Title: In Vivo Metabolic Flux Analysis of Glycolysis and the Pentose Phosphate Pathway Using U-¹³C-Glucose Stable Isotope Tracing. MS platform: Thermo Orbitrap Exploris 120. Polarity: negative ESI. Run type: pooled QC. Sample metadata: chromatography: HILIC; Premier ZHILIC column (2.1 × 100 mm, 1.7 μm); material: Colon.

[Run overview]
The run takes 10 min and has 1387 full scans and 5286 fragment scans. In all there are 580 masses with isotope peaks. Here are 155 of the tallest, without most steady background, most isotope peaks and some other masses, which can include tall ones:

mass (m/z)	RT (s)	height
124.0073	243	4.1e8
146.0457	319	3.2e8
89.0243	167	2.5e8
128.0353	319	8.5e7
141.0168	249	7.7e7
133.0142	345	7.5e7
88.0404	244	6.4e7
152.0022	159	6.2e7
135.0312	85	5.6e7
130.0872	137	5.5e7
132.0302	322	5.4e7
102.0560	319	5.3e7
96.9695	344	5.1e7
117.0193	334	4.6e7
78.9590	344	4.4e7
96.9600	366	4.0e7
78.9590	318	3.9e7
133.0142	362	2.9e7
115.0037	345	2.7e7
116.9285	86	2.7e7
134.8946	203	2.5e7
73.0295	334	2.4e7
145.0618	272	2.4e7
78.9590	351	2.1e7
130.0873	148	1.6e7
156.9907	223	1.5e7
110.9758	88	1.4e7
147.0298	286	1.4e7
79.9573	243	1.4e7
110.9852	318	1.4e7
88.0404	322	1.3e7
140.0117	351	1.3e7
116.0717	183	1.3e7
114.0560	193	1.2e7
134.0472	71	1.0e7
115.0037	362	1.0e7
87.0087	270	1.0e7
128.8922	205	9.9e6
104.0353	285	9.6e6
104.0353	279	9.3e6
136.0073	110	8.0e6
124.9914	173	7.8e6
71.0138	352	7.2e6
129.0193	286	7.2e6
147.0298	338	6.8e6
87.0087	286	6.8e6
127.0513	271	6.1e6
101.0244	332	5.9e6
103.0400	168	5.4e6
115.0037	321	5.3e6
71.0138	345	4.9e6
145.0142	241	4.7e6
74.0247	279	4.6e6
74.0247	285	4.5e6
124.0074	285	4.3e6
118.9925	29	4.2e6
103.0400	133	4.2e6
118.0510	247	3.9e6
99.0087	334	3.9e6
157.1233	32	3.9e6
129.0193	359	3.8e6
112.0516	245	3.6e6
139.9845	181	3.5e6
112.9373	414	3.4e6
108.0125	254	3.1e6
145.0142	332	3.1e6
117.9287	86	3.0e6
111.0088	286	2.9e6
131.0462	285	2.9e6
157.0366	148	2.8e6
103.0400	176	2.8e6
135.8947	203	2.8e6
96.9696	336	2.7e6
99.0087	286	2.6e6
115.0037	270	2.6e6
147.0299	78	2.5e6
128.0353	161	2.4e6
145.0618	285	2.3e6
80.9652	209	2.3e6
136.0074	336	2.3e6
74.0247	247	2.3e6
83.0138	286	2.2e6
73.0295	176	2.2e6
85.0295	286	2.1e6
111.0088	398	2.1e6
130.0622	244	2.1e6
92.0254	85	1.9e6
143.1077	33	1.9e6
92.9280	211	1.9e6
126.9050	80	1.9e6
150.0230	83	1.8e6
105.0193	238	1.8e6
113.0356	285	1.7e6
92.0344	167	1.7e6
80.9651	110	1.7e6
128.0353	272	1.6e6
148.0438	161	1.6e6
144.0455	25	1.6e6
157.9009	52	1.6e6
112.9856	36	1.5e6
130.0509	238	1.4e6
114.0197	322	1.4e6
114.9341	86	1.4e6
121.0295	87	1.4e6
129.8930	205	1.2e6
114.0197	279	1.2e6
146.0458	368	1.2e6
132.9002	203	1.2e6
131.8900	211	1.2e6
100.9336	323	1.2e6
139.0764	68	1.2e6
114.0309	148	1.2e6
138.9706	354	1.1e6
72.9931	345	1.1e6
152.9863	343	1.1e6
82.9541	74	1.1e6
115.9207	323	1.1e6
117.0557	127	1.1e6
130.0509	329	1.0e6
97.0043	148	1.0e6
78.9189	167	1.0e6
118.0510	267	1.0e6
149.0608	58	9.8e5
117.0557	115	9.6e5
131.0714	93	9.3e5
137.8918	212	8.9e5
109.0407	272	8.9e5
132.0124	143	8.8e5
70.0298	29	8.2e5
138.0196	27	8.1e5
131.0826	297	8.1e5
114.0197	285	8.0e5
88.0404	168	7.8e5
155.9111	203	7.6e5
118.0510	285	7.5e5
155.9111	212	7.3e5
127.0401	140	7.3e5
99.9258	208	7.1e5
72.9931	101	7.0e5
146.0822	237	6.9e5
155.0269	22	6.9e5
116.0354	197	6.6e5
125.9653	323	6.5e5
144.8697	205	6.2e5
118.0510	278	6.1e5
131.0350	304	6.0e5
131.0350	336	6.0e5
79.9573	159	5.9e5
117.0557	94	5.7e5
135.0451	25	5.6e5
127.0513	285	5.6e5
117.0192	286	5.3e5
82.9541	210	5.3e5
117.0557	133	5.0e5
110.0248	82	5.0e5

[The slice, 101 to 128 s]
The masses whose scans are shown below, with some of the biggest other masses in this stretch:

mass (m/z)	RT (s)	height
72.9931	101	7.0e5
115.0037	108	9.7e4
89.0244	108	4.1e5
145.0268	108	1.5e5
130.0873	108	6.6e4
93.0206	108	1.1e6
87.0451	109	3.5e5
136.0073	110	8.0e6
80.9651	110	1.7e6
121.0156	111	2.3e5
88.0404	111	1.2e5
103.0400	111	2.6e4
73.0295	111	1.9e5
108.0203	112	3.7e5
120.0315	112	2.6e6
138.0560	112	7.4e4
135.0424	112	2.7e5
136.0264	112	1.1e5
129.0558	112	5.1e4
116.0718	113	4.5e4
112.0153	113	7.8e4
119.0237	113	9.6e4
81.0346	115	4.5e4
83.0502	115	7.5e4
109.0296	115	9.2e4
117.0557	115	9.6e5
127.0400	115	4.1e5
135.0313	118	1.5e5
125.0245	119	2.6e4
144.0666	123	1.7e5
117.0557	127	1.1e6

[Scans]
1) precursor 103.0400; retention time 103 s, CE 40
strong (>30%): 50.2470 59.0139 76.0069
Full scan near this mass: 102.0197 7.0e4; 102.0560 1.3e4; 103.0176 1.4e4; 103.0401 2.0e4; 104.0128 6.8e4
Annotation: The ion is C4H7O3-. This scan alone may not settle the call.

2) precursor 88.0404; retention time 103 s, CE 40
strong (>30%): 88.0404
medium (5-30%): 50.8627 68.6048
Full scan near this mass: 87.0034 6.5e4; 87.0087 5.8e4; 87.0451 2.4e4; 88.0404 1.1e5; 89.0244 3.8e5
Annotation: The ion is C3H6NO2-. This scan alone may not settle the call.

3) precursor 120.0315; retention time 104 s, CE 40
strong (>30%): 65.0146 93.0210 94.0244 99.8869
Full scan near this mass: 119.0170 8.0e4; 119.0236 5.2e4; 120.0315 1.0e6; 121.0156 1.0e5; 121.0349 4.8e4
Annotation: Ion C4H2N5-, likely [M-H]- of C4H3N5; structure open. Some main peaks are unassigned, so the spectrum may be mixed.

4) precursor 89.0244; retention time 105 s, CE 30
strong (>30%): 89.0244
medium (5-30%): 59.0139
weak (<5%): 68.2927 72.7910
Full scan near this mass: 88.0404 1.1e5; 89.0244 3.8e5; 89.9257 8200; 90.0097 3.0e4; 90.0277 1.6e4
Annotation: Ion C3H5O3-, likely [M-H]- of C3H6O3; structure open. This scan alone may not settle the call. Confidence 0.86.
Structure candidates for C3H6O3 [M-H]-, most likely first: cyclopropane-1,1,2-triol, OC1CC1(O)O, p=0.25 | Dihydroxyacetone, O=C(CO)CO, p=0.12 | 3-(hydroxymethyl)oxiran-2-ol, OCC1OC1O, p=0.11 | something else, p=0.52
Annotated peaks: 59.0139 = C2H3O2- (loss of CH2O) | 89.0244 = precursor

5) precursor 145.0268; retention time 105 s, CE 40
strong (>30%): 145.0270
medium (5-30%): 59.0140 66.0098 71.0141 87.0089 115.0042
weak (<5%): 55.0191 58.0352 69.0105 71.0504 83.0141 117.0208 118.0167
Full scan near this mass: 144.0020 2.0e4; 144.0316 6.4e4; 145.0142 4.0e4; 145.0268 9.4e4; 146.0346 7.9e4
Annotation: Ion C5HN6-, likely [M-H]- of C5H2N6; structure open. The spectrum may be mixed.

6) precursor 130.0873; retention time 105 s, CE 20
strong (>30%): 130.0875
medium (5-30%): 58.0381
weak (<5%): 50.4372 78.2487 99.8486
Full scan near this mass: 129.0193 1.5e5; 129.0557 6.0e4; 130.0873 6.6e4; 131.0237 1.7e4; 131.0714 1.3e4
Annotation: Tentative composition C6H12NO2-. This scan alone may not settle the call.

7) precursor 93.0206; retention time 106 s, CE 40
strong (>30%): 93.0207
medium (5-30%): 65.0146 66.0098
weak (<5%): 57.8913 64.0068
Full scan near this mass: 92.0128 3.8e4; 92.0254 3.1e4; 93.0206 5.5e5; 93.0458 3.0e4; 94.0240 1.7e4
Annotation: Ion C3HN4-, likely [M-H]- of C3H2N4; structure open.

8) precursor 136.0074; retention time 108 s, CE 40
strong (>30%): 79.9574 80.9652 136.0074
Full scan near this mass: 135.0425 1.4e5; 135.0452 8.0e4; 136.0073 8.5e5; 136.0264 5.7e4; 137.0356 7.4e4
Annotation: Ion C3H6NO3S-, likely [M-H]- of C3H7NO3S; structure open. Confidence 0.99.
Structure candidates for C3H7NO3S [M-H]-, most likely first: 3-iminopropane-1-sulfonic acid, N=CCCS(=O)(=O)O, p=0.17 | (ethenylamino)methanesulfonic acid, C=CNCS(=O)(=O)O, p=0.17 | 1-aminoprop-2-ene-1-sulfonic acid, C=CC(N)S(=O)(=O)O, p=0.06 | something else, p=0.60
Annotated peaks: 80.9652 = HO3S- (loss of C3H5N) | 136.0074 = precursor

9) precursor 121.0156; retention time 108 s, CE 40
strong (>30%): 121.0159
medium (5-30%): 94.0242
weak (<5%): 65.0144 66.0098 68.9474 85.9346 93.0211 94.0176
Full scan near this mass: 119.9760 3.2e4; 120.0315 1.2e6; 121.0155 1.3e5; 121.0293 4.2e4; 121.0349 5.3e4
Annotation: Tentative composition C4HN4O-.

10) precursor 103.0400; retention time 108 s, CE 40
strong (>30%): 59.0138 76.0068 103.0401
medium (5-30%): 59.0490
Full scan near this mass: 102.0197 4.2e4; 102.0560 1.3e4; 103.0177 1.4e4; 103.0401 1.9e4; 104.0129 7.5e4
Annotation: The ion is C4H7O3-.

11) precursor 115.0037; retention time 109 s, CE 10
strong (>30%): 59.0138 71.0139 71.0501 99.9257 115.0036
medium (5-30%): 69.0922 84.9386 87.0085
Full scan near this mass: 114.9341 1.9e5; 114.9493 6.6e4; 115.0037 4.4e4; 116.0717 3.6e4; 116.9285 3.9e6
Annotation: The ion is C4H3O4-. This scan alone may not settle the call. The spectrum may be mixed.

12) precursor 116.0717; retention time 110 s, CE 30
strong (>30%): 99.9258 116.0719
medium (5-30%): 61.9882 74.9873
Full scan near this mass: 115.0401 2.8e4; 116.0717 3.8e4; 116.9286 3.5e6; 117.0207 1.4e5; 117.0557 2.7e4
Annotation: Tentative composition C5H10NO2-. The spectrum may be mixed.

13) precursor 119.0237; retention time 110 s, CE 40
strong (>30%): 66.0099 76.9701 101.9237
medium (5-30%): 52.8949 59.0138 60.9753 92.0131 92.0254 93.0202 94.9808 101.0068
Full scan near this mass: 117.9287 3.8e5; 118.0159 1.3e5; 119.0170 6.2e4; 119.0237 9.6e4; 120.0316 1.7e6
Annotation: Small ions: 59.0138 C2H3O2-. The spectrum may be mixed.

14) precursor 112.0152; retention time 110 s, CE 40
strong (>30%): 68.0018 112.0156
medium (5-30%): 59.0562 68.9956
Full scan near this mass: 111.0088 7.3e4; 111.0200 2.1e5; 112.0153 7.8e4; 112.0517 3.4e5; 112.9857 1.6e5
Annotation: Tentative composition C3H2N3O2-. Confidence 0.55. The spectrum may be mixed.
Structure candidates for C3H3N3O2 [M-H]-, most likely first: 2-amino-1H-imidazole-4,5-dione, NC1=NC(=O)C(=O)N1, p=0.15 | something else, p=0.85
Annotated peaks: 68.0018 = C2N2O-• | 112.0156 = precursor

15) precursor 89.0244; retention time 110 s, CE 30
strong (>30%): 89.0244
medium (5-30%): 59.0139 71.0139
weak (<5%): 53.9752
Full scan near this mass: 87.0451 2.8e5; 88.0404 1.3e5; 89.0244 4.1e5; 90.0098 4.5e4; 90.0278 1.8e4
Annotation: Ion C3H5O3-, likely [M-H]- of C3H6O3; structure open. Confidence 0.90.
Structure candidates for C3H6O3 [M-H]-, most likely first: cyclopropane-1,1,2-triol, OC1CC1(O)O, p=0.18 | Dihydroxyacetone, O=C(CO)CO, p=0.15 | 3-(hydroxymethyl)oxiran-2-ol, OCC1OC1O, p=0.13 | something else, p=0.54
Annotated peaks: 59.0139 = C2H3O2- (loss of CH2O) | 71.0139 = C3H3O2- (loss of H2O) | 89.0244 = precursor

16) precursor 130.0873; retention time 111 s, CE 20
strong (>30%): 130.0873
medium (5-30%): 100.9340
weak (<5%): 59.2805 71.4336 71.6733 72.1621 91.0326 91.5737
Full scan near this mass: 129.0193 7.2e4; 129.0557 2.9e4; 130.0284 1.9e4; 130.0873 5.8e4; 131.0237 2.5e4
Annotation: Tentative composition C6H12NO2-. This scan alone may not settle the call.

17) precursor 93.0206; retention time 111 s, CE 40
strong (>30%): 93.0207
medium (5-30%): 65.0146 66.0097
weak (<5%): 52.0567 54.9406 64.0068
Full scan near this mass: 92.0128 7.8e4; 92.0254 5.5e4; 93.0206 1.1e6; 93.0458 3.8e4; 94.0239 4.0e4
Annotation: Ion C3HN4-, likely [M-H]- of C3H2N4; structure open.

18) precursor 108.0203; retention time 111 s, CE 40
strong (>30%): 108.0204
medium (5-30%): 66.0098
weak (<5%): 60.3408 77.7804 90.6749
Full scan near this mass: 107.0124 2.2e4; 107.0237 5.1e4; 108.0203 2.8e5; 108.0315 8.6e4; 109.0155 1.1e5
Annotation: Ion C4H2N3O-, likely [M-H]- of C4H3N3O; structure open. This scan alone may not settle the call. Confidence 0.86.

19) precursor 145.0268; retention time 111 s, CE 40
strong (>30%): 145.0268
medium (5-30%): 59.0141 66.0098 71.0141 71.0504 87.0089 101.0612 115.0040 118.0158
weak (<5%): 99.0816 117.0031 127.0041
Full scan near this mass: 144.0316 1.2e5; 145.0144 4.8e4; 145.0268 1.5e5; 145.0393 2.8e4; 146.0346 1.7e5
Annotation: Ion C5HN6-, likely [M-H]- of C5H2N6; structure open.

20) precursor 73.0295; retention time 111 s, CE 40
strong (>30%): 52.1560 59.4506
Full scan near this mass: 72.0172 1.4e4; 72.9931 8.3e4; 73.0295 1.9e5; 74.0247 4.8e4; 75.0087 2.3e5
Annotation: The ion is C3H5O2-. May be an in-source fragment. Some main peaks are unassigned, so the spectrum may be mixed.

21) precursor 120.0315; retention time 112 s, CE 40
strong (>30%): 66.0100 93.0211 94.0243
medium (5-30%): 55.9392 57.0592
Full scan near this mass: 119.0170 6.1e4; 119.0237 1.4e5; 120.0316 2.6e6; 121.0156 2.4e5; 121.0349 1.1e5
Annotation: Ion C4H2N5-, likely [M-H]- of C4H3N5; structure open. Some main peaks are unassigned, so the spectrum may be mixed.

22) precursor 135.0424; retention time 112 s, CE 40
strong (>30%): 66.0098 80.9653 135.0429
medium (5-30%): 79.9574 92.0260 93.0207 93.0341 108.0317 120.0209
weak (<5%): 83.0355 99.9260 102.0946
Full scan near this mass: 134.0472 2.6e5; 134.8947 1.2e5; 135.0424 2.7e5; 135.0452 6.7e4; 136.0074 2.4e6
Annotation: Ion C4H3N6-, likely [M-H]- of C4H4N6; structure open. The spectrum may be mixed.

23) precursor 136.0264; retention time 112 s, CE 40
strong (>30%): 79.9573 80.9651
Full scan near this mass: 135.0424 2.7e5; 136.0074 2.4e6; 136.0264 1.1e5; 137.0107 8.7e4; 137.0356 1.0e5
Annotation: The ion is C4H2N5O-. This scan alone may not settle the call. Some main peaks are unassigned, so the spectrum may be mixed. The spectrum may be mixed.

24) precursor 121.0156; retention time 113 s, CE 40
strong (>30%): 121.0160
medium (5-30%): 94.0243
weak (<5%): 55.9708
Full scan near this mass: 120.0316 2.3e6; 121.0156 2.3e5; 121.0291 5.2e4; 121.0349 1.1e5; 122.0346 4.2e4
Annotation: Tentative composition C4HN4O-. This scan alone may not settle the call.

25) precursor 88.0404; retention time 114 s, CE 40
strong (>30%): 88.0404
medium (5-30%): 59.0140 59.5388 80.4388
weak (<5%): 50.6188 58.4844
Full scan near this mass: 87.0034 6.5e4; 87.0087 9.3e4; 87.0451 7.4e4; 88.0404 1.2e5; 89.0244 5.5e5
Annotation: The ion is C3H6NO2-. This scan alone may not settle the call.

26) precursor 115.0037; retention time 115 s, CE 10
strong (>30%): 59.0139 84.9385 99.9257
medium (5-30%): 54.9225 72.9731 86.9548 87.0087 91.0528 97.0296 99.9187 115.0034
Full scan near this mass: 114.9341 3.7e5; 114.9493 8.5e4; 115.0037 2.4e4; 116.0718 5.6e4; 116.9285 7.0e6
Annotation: Ion C4H3O4-, likely [M-H]- of C4H4O4; structure open. The spectrum may be mixed.

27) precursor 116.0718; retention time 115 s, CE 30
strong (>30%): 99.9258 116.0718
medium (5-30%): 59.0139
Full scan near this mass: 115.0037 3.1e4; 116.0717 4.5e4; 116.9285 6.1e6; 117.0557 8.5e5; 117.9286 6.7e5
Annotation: The ion is C5H10NO2-. Some main peaks are unassigned, so the spectrum may be mixed.

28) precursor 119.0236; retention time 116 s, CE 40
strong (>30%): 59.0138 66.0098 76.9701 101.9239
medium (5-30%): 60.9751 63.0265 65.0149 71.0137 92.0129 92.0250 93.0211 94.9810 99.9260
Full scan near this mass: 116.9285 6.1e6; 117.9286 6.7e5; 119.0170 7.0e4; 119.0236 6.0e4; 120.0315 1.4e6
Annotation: Small ions: 71.0137 C3H3O2-, 59.0138 C2H3O2-. The spectrum may be mixed.

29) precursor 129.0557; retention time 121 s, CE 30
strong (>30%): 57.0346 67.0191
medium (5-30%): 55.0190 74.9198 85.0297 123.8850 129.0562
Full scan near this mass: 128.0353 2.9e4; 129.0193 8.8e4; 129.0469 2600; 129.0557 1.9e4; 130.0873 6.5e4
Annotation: The ion is C6H9O3-. Confidence 1.00.
Annotated peaks: 55.0190 = C3H3O- (loss of C3H6O2) | 57.0346 = C3H5O- (loss of C3H4O2) | 67.0191 = C4H3O- (loss of C2H6O2) | 85.0297 = C4H5O2- (loss of C2H4O) | 129.0562 = precursor

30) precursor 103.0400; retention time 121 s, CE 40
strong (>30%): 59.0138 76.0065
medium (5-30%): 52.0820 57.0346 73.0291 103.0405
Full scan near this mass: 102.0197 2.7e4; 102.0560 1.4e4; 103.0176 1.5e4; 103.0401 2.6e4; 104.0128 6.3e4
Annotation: The ion is C4H7O3-. Confidence 1.00. Class: Organooxygen compounds.
Annotated peaks: 57.0346 = C3H5O- (loss of CH2O2) | 59.0138 = C2H3O2- (loss of C2H4O) | 73.0291 = C3H5O2- (loss of CH2O) | 103.0405 = precursor

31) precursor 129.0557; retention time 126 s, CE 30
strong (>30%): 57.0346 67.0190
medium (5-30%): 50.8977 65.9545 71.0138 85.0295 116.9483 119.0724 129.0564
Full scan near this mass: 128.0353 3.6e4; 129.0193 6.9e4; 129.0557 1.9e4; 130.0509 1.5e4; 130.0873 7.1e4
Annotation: The ion is C6H9O3-. Confidence 1.00.
Annotated peaks: 57.0346 = C3H5O- (loss of C3H4O2) | 67.0190 = C4H3O- (loss of C2H6O2) | 71.0138 = C3H3O2- (loss of C3H6O) | 85.0295 = C4H5O2- (loss of C2H4O) | 129.0564 = precursor

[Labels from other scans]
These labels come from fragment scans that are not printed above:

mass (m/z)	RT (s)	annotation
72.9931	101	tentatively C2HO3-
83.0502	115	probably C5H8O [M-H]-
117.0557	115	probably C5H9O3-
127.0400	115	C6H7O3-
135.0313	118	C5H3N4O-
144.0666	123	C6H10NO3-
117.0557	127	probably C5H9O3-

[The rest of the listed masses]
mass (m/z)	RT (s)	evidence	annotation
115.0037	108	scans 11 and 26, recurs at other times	probably C4H4O4 [M-H]- (the spectrum may be mixed) (perhaps background, or a peak's tail)
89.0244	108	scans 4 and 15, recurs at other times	probably C3H6O3 [M-H]- (perhaps background, or a peak's tail)
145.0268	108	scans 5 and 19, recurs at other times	probably C5H2N6 [M-H]- (the spectrum may be mixed) (perhaps background, or a peak's tail)
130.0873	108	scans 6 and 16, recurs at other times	tentatively C6H12NO2- (perhaps background, or a peak's tail)
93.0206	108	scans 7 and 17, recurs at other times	probably C3H2N4 [M-H]- (perhaps background, or a peak's tail)
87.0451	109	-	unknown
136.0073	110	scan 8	probably C3H7NO3S [M-H]-
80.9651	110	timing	probably an in-source fragment of the molecule that gives 136.0073 (C3H7NO3S)
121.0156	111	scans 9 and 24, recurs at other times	tentatively C4HN4O- (perhaps background, or a peak's tail)
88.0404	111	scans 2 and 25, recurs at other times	probably C3H6NO2- (perhaps background, or a peak's tail)
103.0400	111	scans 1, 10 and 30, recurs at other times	probably C4H7O3- (perhaps background, or a peak's tail)
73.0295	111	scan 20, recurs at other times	probably C3H5O2- (the spectrum may be mixed) (perhaps background, or a peak's tail)
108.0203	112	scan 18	probably C4H3N3O [M-H]-
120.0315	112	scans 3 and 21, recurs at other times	probably C4H3N5 [M-H]- (the spectrum may be mixed) (perhaps background, or a peak's tail)
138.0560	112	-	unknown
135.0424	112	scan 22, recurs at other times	probably C4H4N6 [M-H]- (the spectrum may be mixed) (perhaps background, or a peak's tail)
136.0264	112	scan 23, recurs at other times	probably C4H2N5O- (the spectrum may be mixed) (perhaps background, or a peak's tail)
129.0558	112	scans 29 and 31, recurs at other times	C6H9O3- (perhaps background, or a peak's tail)
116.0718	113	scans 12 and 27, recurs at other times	tentatively C5H10NO2- (the spectrum may be mixed) (perhaps background, or a peak's tail)
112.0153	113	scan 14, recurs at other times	tentatively C3H2N3O2- (the spectrum may be mixed) (perhaps background, or a peak's tail)
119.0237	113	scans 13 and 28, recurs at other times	unknown (perhaps background, or a peak's tail)
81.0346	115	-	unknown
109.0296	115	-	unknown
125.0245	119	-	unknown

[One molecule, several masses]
- At 110 s, 2 masses probably come from one molecule, C3H7NO3S: 136.0073 [M-H]- and 80.9651 fragment.